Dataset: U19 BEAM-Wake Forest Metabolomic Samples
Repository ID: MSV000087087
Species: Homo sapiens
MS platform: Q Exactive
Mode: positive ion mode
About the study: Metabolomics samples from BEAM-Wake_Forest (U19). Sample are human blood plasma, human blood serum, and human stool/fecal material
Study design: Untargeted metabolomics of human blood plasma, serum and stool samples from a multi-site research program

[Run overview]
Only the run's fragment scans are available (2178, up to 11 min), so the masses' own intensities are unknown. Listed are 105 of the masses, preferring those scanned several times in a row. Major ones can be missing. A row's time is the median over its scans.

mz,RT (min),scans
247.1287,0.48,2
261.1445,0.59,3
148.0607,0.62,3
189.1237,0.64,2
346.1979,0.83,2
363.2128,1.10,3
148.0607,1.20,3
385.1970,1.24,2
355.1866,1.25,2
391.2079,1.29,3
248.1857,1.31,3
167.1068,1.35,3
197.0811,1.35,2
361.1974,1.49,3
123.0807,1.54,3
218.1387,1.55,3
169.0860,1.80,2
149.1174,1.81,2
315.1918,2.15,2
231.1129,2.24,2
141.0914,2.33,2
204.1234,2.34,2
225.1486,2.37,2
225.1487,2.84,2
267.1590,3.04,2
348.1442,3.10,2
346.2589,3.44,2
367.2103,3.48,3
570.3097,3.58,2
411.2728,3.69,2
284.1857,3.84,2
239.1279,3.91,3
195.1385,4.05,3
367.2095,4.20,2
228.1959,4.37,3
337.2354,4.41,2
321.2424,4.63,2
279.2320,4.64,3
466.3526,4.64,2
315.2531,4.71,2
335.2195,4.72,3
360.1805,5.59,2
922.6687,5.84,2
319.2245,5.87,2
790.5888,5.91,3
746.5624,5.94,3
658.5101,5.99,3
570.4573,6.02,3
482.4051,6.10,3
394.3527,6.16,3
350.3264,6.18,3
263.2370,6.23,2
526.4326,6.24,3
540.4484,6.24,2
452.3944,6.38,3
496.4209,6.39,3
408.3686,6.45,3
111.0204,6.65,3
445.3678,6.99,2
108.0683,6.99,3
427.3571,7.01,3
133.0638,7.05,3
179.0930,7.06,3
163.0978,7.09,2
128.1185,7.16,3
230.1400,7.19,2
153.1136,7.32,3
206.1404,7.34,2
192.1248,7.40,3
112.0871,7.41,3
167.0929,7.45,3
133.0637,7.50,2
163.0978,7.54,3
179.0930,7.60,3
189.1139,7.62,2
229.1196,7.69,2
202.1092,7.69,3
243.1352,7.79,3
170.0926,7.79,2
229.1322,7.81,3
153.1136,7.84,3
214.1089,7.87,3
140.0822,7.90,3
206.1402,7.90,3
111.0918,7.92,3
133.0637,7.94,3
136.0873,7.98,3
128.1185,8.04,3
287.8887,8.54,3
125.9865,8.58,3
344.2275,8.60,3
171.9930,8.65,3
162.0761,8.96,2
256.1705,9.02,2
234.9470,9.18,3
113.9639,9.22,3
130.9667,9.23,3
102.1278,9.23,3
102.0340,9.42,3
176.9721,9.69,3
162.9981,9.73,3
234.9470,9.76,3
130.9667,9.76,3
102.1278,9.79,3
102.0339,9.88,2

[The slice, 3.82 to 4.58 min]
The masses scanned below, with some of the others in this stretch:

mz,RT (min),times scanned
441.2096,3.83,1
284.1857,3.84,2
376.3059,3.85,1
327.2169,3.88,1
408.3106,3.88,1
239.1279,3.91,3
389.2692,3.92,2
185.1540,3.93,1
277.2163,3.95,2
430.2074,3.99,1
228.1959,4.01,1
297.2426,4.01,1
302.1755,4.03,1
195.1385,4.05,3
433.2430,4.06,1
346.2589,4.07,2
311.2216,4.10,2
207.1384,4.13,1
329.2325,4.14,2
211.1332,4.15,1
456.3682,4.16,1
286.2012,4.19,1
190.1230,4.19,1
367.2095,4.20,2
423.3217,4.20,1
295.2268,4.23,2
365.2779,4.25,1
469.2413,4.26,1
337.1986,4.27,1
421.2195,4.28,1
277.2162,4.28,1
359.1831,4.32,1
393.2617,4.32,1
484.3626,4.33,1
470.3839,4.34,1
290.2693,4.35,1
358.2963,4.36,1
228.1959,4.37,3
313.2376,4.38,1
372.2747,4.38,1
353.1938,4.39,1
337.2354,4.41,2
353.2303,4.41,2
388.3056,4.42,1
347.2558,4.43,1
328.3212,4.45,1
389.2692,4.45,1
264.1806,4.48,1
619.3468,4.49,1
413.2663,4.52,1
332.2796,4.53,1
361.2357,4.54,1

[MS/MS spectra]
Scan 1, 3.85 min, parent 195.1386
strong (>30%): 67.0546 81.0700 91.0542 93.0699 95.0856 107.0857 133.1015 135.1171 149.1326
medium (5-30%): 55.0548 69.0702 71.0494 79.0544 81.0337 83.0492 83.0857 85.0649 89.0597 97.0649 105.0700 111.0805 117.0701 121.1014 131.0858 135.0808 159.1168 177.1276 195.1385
Ion formula C12H19O2+; adduct and structure open. Confidence 1.00.
Assigned peaks:
  55.0548 C4H7+
  67.0546 C5H7+
  69.0702 C5H9+
  71.0494 C4H7O+
  79.0544 C6H7+
  81.0337 C5H5O+
  81.0700 C6H9+
  83.0492 C5H7O+
  83.0857 C6H11+
  85.0649 C5H9O+
  91.0542 C7H7+
  93.0699 C7H9+
  95.0856 C7H11+
  97.0649 C6H9O+ (loss of C6H10O)
  105.0700 C8H9+ (loss of C4H10O2)
  107.0857 C8H11+ (loss of C4H8O2)
  111.0805 C7H11O+ (loss of C5H8O)
  117.0701 C9H9+
  121.1014 C9H13+ (loss of C3H6O2)
  131.0858 C10H11+
  133.1015 C10H13+ (loss of C2H6O2)
  135.0808 C9H11O+ (loss of C3H8O)
  135.1171 C10H15+ (loss of C2H4O2)
  149.1326 C11H17+ (loss of CH2O2)
  159.1168 C12H15+ (loss of 2 H2O)
  177.1276 C12H17O+ (loss of H2O)
  195.1385 C12H19O2+ (precursor)

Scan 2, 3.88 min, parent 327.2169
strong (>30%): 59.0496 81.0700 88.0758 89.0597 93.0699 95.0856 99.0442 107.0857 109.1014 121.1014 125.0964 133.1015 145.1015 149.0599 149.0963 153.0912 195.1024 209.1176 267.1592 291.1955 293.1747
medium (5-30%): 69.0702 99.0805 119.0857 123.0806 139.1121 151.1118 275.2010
Ion C18H31O5+, likely [M+H]+ of C18H30O5; structure open. Confidence 0.92.
Assigned peaks:
  59.0496 C3H7O+
  69.0702 C5H9+
  81.0700 C6H9+
  93.0699 C7H9+
  95.0856 C7H11+
  99.0442 C5H7O2+
  99.0805 C6H11O+
  107.0857 C8H11+
  109.1014 C8H13+
  119.0857 C9H11+
  121.1014 C9H13+
  123.0806 C8H11O+
  125.0964 C8H13O+
  133.1015 C10H13+
  139.1121 C9H15O+
  145.1015 C11H13+
  149.0599 C9H9O2+
  149.0963 C10H13O+
  151.1118 C10H15O+
  153.0912 C9H13O2+
  195.1024 C11H15O3+
  209.1176 C12H17O3+
  267.1592 C15H23O4+ (loss of C3H8O)
  291.1955 C18H27O3+ (loss of 2 H2O)
  293.1747 C17H25O4+

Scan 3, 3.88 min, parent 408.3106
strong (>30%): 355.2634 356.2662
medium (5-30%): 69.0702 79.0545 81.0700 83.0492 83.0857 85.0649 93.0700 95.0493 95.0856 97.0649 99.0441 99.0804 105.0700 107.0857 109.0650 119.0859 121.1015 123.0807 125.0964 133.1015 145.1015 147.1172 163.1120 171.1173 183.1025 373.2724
Ion C24H42NO4+, likely [M+NH4]+ of C24H38O4; structure open. Confidence 1.00. Class: Steroids and steroid derivatives.
Structure candidates for C24H38O4 [M+NH4]+, most likely first:
  Apocholic acid, CC(CCC(=O)O)C1CCC2=C3CCC4CC(O)CCC4(C)C3CC(O)C21C 0.35
  7alpha-hydroxy-3-oxo-5beta-cholan-24-oate, CC(CCC(=O)O)C1CCC2C3C(O)CC4CC(=O)CCC4(C)C3CCC12C 0.15
  CC(CCC(=O)O)C1CCC2C(=CC=C3CC(O)CC(O)C3C)CCCC21C 0.09
  3beta,6beta-Dihydroxychol-4-en-24-oic Acid, CC(CCC(=O)O)C1CCC2C3CC(O)C4=CC(O)CCC4(C)C3CCC12C 0.07
  something else 0.34
Assigned peaks:
  69.0702 C5H9+
  79.0545 C6H7+
  81.0700 C6H9+
  83.0492 C5H7O+
  83.0857 C6H11+
  85.0649 C5H9O+
  93.0700 C7H9+
  95.0493 C6H7O+
  95.0856 C7H11+
  97.0649 C6H9O+
  99.0441 C5H7O2+
  99.0804 C6H11O+
  105.0700 C8H9+
  107.0857 C8H11+
  109.0650 C7H9O+
  119.0859 C9H11+
  121.1015 C9H13+
  123.0807 C8H11O+
  125.0964 C8H13O+
  133.1015 C10H13+
  145.1015 C11H13+
  147.1172 C11H15+
  163.1120 C11H15O+
  171.1173 C13H15+
  183.1025 C10H15O3+
  355.2634 C24H35O2+ (loss of 2 H2O + NH3)

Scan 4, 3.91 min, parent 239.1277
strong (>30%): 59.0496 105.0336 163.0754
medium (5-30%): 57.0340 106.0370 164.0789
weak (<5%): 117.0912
Ion C13H19O4+, likely [M+H]+ of C13H18O4; structure open. Confidence 0.99.
Structure candidates for C13H18O4 [M+H]+, most likely first:
  1-(1-hydroxypropan-2-yloxy)propan-2-yl benzoate, CC(CO)OCC(C)OC(=O)c1ccccc1 0.05
  3-(3-hydroxypropoxy)propyl benzoate, O=C(OCCCOCCCO)c1ccccc1 0.04
  1-(2-hydroxypropoxy)propan-2-yl benzoate, CC(O)COCC(C)OC(=O)c1ccccc1 0.03
  something else 0.88
Assigned peaks:
  57.0340 C3H5O+
  59.0496 C3H7O+
  105.0336 C7H5O+
  117.0912 C6H13O2+
  163.0754 C10H11O2+ (loss of C3H8O2)

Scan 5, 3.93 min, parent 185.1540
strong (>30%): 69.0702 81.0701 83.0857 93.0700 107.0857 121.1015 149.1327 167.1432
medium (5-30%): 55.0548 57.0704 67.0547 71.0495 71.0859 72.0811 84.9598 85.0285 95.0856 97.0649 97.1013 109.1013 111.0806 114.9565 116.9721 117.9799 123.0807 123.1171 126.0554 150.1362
Likely delta-Undecalactone, CCCCCCC1CCCC(=O)O1 or a close isomer (C11H20O2, [M+H]+). Confidence 0.78.
Structure candidates, most likely first:
  delta-Undecalactone, CCCCCCC1CCCC(=O)O1 as [M+H]+ 0.30
  11-hydroxyundecanoic acid, O=C(O)CCCCCCCCCCO as [M+H-H2O]+ 0.06
  CCCCCCC1(C)CCC(=O)O1 as [M+H]+ 0.04
  something else 0.60
Assigned peaks:
  55.0548 C4H7+
  57.0704 C4H9+
  67.0547 C5H7+
  69.0702 C5H9+
  71.0495 C4H7O+
  71.0859 C5H11+
  81.0701 C6H9+
  83.0857 C6H11+
  85.0285 C4H5O2+
  93.0700 C7H9+
  95.0856 C7H11+ (loss of C4H10O2)
  97.0649 C6H9O+ (loss of C5H12O)
  97.1013 C7H13+ (loss of C4H8O2)
  107.0857 C8H11+
  109.1013 C8H13+ (loss of C3H8O2)
  111.0806 C7H11O+ (loss of C4H10O)
  121.1015 C9H13+
  123.0807 C8H11O+
  123.1171 C9H15+ (loss of C2H6O2)
  149.1327 C11H17+ (loss of 2 H2O)
  167.1432 C11H19O+ (loss of H2O)

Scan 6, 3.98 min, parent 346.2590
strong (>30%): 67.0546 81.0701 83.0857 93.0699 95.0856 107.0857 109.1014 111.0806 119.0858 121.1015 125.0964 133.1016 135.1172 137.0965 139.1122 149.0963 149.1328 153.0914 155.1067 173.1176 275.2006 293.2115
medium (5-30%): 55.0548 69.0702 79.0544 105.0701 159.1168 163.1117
Ion formula C18H36NO5+; adduct and structure open. Confidence 1.00.
Assigned peaks:
  55.0548 C4H7+
  67.0546 C5H7+
  69.0702 C5H9+
  79.0544 C6H7+
  81.0701 C6H9+
  83.0857 C6H11+
  93.0699 C7H9+
  95.0856 C7H11+
  105.0701 C8H9+
  107.0857 C8H11+
  109.1014 C8H13+
  111.0806 C7H11O+
  119.0858 C9H11+
  121.1015 C9H13+
  125.0964 C8H13O+
  133.1016 C10H13+
  135.1172 C10H15+
  137.0965 C9H13O+
  139.1122 C9H15O+
  149.0963 C10H13O+
  149.1328 C11H17+
  153.0914 C9H13O2+
  155.1067 C9H15O2+
  159.1168 C12H15+
  163.1117 C11H15O+
  173.1176 C9H17O3+
  275.2006 C18H27O2+
  293.2115 C18H29O3+ (loss of 2 H2O + NH3)

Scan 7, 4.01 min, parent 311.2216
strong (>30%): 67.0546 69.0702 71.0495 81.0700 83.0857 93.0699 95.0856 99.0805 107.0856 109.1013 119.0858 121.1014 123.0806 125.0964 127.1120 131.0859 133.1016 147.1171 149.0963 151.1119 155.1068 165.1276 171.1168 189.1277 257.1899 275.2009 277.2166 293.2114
Ion formula C18H31O4+; adduct and structure open. Confidence 1.00.
Assigned peaks:
  67.0546 C5H7+
  69.0702 C5H9+
  71.0495 C4H7O+
  81.0700 C6H9+
  83.0857 C6H11+
  93.0699 C7H9+
  95.0856 C7H11+
  99.0805 C6H11O+
  107.0856 C8H11+
  109.1013 C8H13+
  119.0858 C9H11+
  121.1014 C9H13+
  123.0806 C8H11O+
  125.0964 C8H13O+
  127.1120 C8H15O+
  131.0859 C10H11+
  133.1016 C10H13+
  147.1171 C11H15+
  149.0963 C10H13O+
  151.1119 C10H15O+
  155.1068 C9H15O2+
  165.1276 C11H17O+
  171.1168 C13H15+
  257.1899 C18H25O+ (loss of 3 H2O)
  275.2009 C18H27O2+ (loss of 2 H2O)
  293.2114 C18H29O3+ (loss of H2O)

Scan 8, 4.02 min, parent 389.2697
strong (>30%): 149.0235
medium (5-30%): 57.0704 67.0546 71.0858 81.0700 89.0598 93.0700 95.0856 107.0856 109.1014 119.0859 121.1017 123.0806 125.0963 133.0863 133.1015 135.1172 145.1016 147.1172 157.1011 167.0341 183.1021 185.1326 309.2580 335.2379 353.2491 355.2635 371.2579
Ion formula probably C24H37O4+. Confidence 0.86. Class: Steroids and steroid derivatives.
Assigned peaks:
  57.0704 C4H9+
  67.0546 C5H7+
  71.0858 C5H11+
  81.0700 C6H9+
  93.0700 C7H9+
  95.0856 C7H11+
  107.0856 C8H11+
  109.1014 C8H13+
  119.0859 C9H11+
  121.1017 C9H13+
  123.0806 C8H11O+
  125.0963 C8H13O+
  133.1015 C10H13+
  135.1172 C10H15+
  145.1016 C11H13+
  147.1172 C11H15+
  149.0235 C8H5O3+
  157.1011 C12H13+
  167.0341 C8H7O4+
  183.1021 C10H15O3+
  185.1326 C14H17+
  309.2580 C23H33+ (loss of CH4O4)
  335.2379 C24H31O+ (loss of 3 H2O)
  353.2491 C24H33O2+ (loss of 2 H2O)
  371.2579 C24H35O3+ (loss of H2O)

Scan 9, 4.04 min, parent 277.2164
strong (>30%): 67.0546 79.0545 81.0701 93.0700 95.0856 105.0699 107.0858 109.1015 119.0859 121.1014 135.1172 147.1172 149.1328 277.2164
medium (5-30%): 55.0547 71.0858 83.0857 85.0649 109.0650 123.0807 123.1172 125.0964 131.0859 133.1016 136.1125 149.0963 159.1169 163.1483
Ion formula C18H29O2+; adduct and structure open. Confidence 1.00.
Assigned peaks:
  55.0547 C4H7+
  67.0546 C5H7+
  71.0858 C5H11+
  79.0545 C6H7+
  81.0701 C6H9+
  83.0857 C6H11+
  85.0649 C5H9O+
  93.0700 C7H9+
  95.0856 C7H11+
  105.0699 C8H9+
  107.0858 C8H11+
  109.0650 C7H9O+
  109.1015 C8H13+
  119.0859 C9H11+
  121.1014 C9H13+
  123.0807 C8H11O+
  123.1172 C9H15+
  125.0964 C8H13O+
  131.0859 C10H11+
  133.1016 C10H13+
  135.1172 C10H15+
  147.1172 C11H15+
  149.0963 C10H13O+
  149.1328 C11H17+
  159.1169 C12H15+
  163.1483 C12H19+
  277.2164 C18H29O2+ (precursor)

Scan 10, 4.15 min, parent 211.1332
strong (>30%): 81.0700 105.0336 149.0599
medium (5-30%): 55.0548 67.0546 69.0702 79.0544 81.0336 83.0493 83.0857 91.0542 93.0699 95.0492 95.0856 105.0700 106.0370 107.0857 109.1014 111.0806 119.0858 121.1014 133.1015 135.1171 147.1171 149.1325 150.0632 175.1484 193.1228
Ion formula C12H19O3+; adduct and structure open. Confidence 1.00.
Assigned peaks:
  55.0548 C4H7+
  67.0546 C5H7+
  69.0702 C5H9+
  79.0544 C6H7+
  81.0336 C5H5O+
  81.0700 C6H9+
  83.0493 C5H7O+
  83.0857 C6H11+
  91.0542 C7H7+
  93.0699 C7H9+
  95.0492 C6H7O+
  95.0856 C7H11+
  105.0336 C7H5O+
  105.0700 C8H9+
  107.0857 C8H11+
  109.1014 C8H13+
  111.0806 C7H11O+
  119.0858 C9H11+ (loss of C3H8O3)
  121.1014 C9H13+ (loss of C3H6O3)
  133.1015 C10H13+ (loss of C2H6O3)
  135.1171 C10H15+ (loss of C2H4O3)
  147.1171 C11H15+ (loss of CH2O2 + H2O)
  149.0599 C9H9O2+
  149.1325 C11H17+ (loss of CH2O3)
  193.1228 C12H17O2+ (loss of H2O)

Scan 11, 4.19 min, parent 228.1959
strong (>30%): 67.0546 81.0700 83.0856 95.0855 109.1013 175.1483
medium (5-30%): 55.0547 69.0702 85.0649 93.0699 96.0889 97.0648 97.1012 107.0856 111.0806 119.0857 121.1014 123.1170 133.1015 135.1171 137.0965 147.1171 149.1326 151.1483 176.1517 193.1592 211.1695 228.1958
Ion formula C13H26NO2+; adduct and structure open. Confidence 1.00.
Assigned peaks:
  55.0547 C4H7+
  67.0546 C5H7+
  69.0702 C5H9+
  81.0700 C6H9+
  83.0856 C6H11+
  85.0649 C5H9O+
  93.0699 C7H9+
  95.0855 C7H11+
  97.0648 C6H9O+
  97.1012 C7H13+
  107.0856 C8H11+
  109.1013 C8H13+
  111.0806 C7H11O+
  119.0857 C9H11+
  121.1014 C9H13+
  123.1170 C9H15+
  133.1015 C10H13+
  135.1171 C10H15+
  147.1171 C11H15+
  149.1326 C11H17+
  151.1483 C11H19+ (loss of C2H7NO2)
  175.1483 C13H19+ (loss of 2 H2O + NH3)
  193.1592 C13H21O+ (loss of H2O + NH3)
  211.1695 C13H23O2+ (loss of NH3)
  228.1958 C13H26NO2+ (precursor)

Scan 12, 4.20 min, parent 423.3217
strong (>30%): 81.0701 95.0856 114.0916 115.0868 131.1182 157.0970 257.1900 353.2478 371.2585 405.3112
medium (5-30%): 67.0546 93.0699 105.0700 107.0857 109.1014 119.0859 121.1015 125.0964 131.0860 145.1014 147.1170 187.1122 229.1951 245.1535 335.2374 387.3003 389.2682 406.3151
Ion formula probably C24H43N2O4+. This scan alone may not settle the call. Confidence 0.75.
Assigned peaks:
  67.0546 C5H7+
  81.0701 C6H9+
  93.0699 C7H9+
  95.0856 C7H11+
  105.0700 C8H9+
  107.0857 C8H11+
  109.1014 C8H13+
  114.0916 C6H12NO+
  115.0868 C5H11N2O+
  119.0859 C9H11+
  121.1015 C9H13+
  125.0964 C8H13O+
  131.0860 C10H11+
  131.1182 C6H15N2O+
  145.1014 C11H13+
  147.1170 C11H15+
  157.0970 C7H13N2O2+
  187.1122 C13H15O+
  229.1951 C17H25+
  387.3003 C24H39N2O2+ (loss of 2 H2O)
  405.3112 C24H41N2O3+ (loss of H2O)

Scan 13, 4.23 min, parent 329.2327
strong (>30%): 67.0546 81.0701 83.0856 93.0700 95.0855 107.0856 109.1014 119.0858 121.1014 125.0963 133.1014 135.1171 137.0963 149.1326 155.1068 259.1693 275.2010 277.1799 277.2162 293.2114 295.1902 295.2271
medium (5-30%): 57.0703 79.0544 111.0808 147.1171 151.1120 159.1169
Ion C18H33O5+, likely [M+H]+ of C18H32O5; structure open. Confidence 0.75.
Assigned peaks:
  57.0703 C4H9+
  67.0546 C5H7+
  79.0544 C6H7+
  81.0701 C6H9+
  83.0856 C6H11+
  93.0700 C7H9+
  95.0855 C7H11+
  107.0856 C8H11+
  109.1014 C8H13+
  111.0808 C7H11O+
  119.0858 C9H11+
  121.1014 C9H13+
  125.0963 C8H13O+
  133.1014 C10H13+
  135.1171 C10H15+
  137.0963 C9H13O+
  147.1171 C11H15+
  149.1326 C11H17+
  151.1120 C10H15O+
  155.1068 C9H15O2+
  159.1169 C12H15+
  259.1693 C17H23O2+
  275.2010 C18H27O2+ (loss of 3 H2O)
  277.1799 C17H25O3+
  293.2114 C18H29O3+ (loss of 2 H2O)
  295.1902 C17H27O4+

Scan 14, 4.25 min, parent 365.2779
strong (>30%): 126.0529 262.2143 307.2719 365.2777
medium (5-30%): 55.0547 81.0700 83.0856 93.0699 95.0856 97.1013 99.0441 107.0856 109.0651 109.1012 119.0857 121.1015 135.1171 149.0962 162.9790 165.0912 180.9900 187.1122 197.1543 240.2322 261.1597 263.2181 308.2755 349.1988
Likely Lauramidopropyl betaine, CCCCCCCCCCCC(=O)NCCC[N+](C)(C)CC(=O)[O-] or a close isomer (C19H38N2O3, [M+Na]+). Confidence 0.80.
Assigned peaks:
  55.0547 C4H7+
  81.0700 C6H9+
  83.0856 C6H11+
  93.0699 C7H9+
  95.0856 C7H11+
  97.1013 C7H13+
  99.0441 C5H7O2+
  107.0856 C8H11+
  109.0651 C7H9O+
  109.1012 C8H13+
  119.0857 C9H11+
  121.1015 C9H13+
  126.0529 C4H9NNaO2+
  135.1171 C10H15+
  149.0962 C10H13O+
  165.0912 C10H13O2+
  187.1122 C13H15O+
  197.1543 C12H21O2+
  240.2322 C15H30NO+
  262.2143 C15H29NNaO+
  307.2719 C17H36N2NaO+ (loss of C2H2O2)
  365.2777 C19H38N2NaO3+ (precursor)

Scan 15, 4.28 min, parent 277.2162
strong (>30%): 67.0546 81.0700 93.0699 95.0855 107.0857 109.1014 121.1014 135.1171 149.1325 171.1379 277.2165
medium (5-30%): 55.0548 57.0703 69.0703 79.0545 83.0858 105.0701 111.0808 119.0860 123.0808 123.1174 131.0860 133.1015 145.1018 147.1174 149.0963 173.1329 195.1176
Ion formula C18H29O2+; adduct and structure open. Confidence 1.00.
Assigned peaks:
  55.0548 C4H7+
  57.0703 C4H9+
  67.0546 C5H7+
  69.0703 C5H9+
  79.0545 C6H7+
  81.0700 C6H9+
  83.0858 C6H11+
  93.0699 C7H9+
  95.0855 C7H11+
  105.0701 C8H9+
  107.0857 C8H11+
  109.1014 C8H13+
  111.0808 C7H11O+
  119.0860 C9H11+
  121.1014 C9H13+
  123.0808 C8H11O+
  123.1174 C9H15+
  131.0860 C10H11+
  133.1015 C10H13+
  135.1171 C10H15+
  145.1018 C11H13+
  147.1174 C11H15+
  149.0963 C10H13O+
  149.1325 C11H17+
  171.1379 C10H19O2+
  173.1329 C13H17+
  277.2165 C18H29O2+ (precursor)

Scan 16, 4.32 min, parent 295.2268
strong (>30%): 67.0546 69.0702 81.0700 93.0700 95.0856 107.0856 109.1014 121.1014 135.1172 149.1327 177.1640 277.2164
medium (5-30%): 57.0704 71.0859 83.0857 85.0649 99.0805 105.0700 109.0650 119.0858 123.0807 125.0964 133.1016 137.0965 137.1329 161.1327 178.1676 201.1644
Ion formula C18H31O3+; adduct and structure open. Confidence 1.00.
Assigned peaks:
  57.0704 C4H9+
  67.0546 C5H7+
  69.0702 C5H9+
  71.0859 C5H11+
  81.0700 C6H9+
  83.0857 C6H11+
  85.0649 C5H9O+
  93.0700 C7H9+
  95.0856 C7H11+
  99.0805 C6H11O+
  105.0700 C8H9+
  107.0856 C8H11+
  109.0650 C7H9O+
  109.1014 C8H13+
  119.0858 C9H11+
  121.1014 C9H13+
  123.0807 C8H11O+
  125.0964 C8H13O+
  133.1016 C10H13+
  135.1172 C10H15+
  137.0965 C9H13O+
  137.1329 C10H17+
  149.1327 C11H17+
  161.1327 C12H17+
  177.1640 C13H21+
  201.1644 C15H21+
  277.2164 C18H29O2+ (loss of H2O)

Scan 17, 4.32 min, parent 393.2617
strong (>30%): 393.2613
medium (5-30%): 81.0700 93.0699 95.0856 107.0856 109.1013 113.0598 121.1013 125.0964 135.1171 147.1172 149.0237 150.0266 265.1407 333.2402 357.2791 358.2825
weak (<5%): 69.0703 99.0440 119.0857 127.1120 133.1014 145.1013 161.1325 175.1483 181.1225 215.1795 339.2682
Ion C21H38NaO5+, likely [M+Na]+ of C21H38O5; structure open. This scan alone may not settle the call. Confidence 0.87.
Assigned peaks:
  69.0703 C5H9+
  81.0700 C6H9+
  93.0699 C7H9+
  95.0856 C7H11+
  99.0440 C5H7O2+
  107.0856 C8H11+
  109.1013 C8H13+
  113.0598 C6H9O2+
  119.0857 C9H11+
  121.1013 C9H13+
  125.0964 C8H13O+
  127.1120 C8H15O+
  133.1014 C10H13+
  135.1171 C10H15+
  145.1013 C11H13+
  147.1172 C11H15+
  161.1325 C12H17+
  175.1483 C13H19+
  181.1225 C11H17O2+
  215.1795 C16H23+
  265.1407 C13H22NaO4+
  333.2402 C19H34NaO3+ (loss of C2H4O2)
  393.2613 C21H38NaO5+ (precursor)

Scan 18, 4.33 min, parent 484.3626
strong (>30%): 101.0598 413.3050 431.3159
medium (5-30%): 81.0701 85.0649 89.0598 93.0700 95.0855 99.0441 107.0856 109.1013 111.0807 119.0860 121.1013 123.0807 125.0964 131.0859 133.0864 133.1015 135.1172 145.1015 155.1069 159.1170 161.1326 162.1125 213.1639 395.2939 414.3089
Ion C27H50NO6+, likely [M+NH4]+ of C27H46O6; structure open. Confidence 0.95. Class: Steroids and steroid derivatives.
Structure candidates for C27H46O6 [M+NH4]+, most likely first:
  CC(CCC(=O)OCCCO)C1CCC2C3C(O)CC4CC(O)CCC4(C)C3CC(O)C12C 0.11
  CC(CCCC(CO)C(=O)O)C1CCC2C3C(O)CC4CC(O)CCC4(C)C3CC(O)C12C 0.03
  CC(CCC(O)C(C)C(=O)O)C1CCC2C3C(O)CC4CC(O)CCC4(C)C3CC(O)C12C 0.03
  something else 0.83
Assigned peaks:
  81.0701 C6H9+
  85.0649 C5H9O+
  93.0700 C7H9+
  95.0855 C7H11+
  99.0441 C5H7O2+
  101.0598 C5H9O2+
  107.0856 C8H11+
  109.1013 C8H13+
  111.0807 C7H11O+
  119.0860 C9H11+
  121.1013 C9H13+
  123.0807 C8H11O+
  125.0964 C8H13O+
  131.0859 C10H11+
  133.1015 C10H13+
  135.1172 C10H15+
  145.1015 C11H13+
  155.1069 C9H15O2+
  159.1170 C12H15+
  161.1326 C12H17+
  162.1125 C7H16NO3+
  213.1639 C16H21+
  395.2939 C27H39O2+
  413.3050 C27H41O3+
  431.3159 C27H43O4+ (loss of 2 H2O + NH3)

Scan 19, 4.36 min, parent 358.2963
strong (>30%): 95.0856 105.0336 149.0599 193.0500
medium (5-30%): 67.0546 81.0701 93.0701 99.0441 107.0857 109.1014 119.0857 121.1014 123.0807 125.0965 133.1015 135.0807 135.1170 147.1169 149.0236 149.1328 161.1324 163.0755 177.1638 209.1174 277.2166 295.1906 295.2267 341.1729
Ion formula probably C20H40NO4+. This ion alone may not settle the call. Confidence 0.57.
Assigned peaks:
  67.0546 C5H7+
  81.0701 C6H9+
  93.0701 C7H9+
  95.0856 C7H11+
  99.0441 C5H7O2+
  105.0336 C7H5O+
  107.0857 C8H11+
  109.1014 C8H13+
  119.0857 C9H11+
  121.1014 C9H13+
  123.0807 C8H11O+
  125.0965 C8H13O+
  133.1015 C10H13+
  135.0807 C9H11O+
  135.1170 C10H15+
  147.1169 C11H15+
  149.0599 C9H9O2+
  149.1328 C11H17+
  161.1324 C12H17+
  163.0755 C10H11O2+
  177.1638 C13H21+
  277.2166 C18H29O2+
  295.2267 C18H31O3+

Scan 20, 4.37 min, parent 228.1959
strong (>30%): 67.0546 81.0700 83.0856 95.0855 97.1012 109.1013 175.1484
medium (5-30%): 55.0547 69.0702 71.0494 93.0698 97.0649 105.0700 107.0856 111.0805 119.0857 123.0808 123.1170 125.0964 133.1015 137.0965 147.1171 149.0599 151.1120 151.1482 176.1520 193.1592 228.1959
Ion formula C13H26NO2+; adduct and structure open. Confidence 1.00.
Assigned peaks:
  55.0547 C4H7+
  67.0546 C5H7+
  69.0702 C5H9+
  71.0494 C4H7O+
  81.0700 C6H9+
  83.0856 C6H11+
  93.0698 C7H9+
  95.0855 C7H11+
  97.0649 C6H9O+
  97.1012 C7H13+
  105.0700 C8H9+
  107.0856 C8H11+
  109.1013 C8H13+
  111.0805 C7H11O+
  119.0857 C9H11+
  123.0808 C8H11O+
  123.1170 C9H15+
  125.0964 C8H13O+
  133.1015 C10H13+
  147.1171 C11H15+
  151.1120 C10H15O+
  151.1482 C11H19+ (loss of C2H7NO2)
  175.1484 C13H19+ (loss of 2 H2O + NH3)
  193.1592 C13H21O+ (loss of H2O + NH3)
  228.1959 C13H26NO2+ (precursor)

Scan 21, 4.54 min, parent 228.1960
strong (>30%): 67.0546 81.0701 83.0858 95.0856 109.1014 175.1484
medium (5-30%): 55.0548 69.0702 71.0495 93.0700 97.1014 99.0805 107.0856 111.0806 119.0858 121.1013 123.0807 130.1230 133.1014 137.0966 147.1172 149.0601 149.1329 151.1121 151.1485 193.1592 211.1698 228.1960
Ion formula C13H26NO2+; adduct and structure open. Confidence 1.00. Class: Fatty Acyls.
Assigned peaks:
  55.0548 C4H7+
  67.0546 C5H7+
  69.0702 C5H9+
  71.0495 C4H7O+
  81.0701 C6H9+
  83.0858 C6H11+
  93.0700 C7H9+
  95.0856 C7H11+
  97.1014 C7H13+
  99.0805 C6H11O+
  107.0856 C8H11+
  109.1014 C8H13+
  111.0806 C7H11O+
  119.0858 C9H11+
  121.1013 C9H13+
  123.0807 C8H11O+
  130.1230 C7H16NO+ (loss of C6H10O)
  133.1014 C10H13+
  147.1172 C11H15+
  149.1329 C11H17+
  151.1121 C10H15O+
  151.1485 C11H19+ (loss of C2H7NO2)
  175.1484 C13H19+ (loss of 2 H2O + NH3)
  193.1592 C13H21O+ (loss of H2O + NH3)
  211.1698 C13H23O2+ (loss of NH3)
  228.1960 C13H26NO2+ (precursor)

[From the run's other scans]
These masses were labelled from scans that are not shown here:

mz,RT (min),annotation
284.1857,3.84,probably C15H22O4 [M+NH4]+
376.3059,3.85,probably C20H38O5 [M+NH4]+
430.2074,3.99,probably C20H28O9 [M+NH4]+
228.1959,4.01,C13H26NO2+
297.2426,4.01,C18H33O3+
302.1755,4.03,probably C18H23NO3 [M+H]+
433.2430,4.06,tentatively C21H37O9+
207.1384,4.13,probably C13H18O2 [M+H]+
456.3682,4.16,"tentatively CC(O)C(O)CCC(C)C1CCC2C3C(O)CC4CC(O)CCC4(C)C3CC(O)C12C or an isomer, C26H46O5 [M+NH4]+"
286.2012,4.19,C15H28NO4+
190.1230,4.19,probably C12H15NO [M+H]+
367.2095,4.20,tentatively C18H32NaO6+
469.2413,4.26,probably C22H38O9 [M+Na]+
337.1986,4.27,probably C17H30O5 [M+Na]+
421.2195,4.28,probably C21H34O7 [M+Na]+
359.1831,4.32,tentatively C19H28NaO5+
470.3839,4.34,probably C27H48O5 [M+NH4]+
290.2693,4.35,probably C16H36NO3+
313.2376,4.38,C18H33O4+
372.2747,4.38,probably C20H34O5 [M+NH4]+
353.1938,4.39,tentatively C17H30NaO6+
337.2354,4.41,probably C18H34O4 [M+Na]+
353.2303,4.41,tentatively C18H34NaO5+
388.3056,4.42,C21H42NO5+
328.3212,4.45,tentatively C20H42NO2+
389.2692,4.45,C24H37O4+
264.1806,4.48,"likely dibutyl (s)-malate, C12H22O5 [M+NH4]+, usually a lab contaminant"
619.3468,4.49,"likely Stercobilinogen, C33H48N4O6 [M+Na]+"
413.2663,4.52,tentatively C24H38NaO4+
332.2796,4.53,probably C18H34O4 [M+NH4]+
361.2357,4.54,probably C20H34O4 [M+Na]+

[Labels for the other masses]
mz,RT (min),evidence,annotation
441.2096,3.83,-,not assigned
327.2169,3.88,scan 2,probably C18H30O5 [M+H]+
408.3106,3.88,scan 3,probably C24H38O4 [M+NH4]+
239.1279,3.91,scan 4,probably C13H18O4 [M+H]+
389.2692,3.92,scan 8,tentatively C24H37O4+
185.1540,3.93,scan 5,"likely delta-Undecalactone or an isomer, C11H20O2 [M+H]+"
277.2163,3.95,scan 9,C18H29O2+
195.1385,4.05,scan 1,C12H19O2+
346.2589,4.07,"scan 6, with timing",probably [M+NH4]+ of the molecule that gives 329.2325 (C18H32O5)
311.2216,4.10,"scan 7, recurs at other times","C18H31O4+ (perhaps background, or a peak's tail)"
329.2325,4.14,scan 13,probably C18H32O5 [M+H]+
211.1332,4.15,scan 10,C12H19O3+
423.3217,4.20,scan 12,tentatively C24H43N2O4+
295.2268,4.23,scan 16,C18H31O3+
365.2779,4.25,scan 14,"likely Lauramidopropyl betaine or an isomer, C19H38N2O3 [M+Na]+, usually a lab contaminant"
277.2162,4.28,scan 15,C18H29O2+
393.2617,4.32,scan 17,probably C21H38O5 [M+Na]+
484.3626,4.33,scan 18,probably C27H46O6 [M+NH4]+
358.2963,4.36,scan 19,tentatively C20H40NO4+
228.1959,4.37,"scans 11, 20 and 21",C13H26NO2+
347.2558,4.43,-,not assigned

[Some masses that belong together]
- At 4.14 min, 2 masses probably come from one molecule, C18H32O5: 329.2325 [M+H]+ and 346.2589 [M+NH4]+.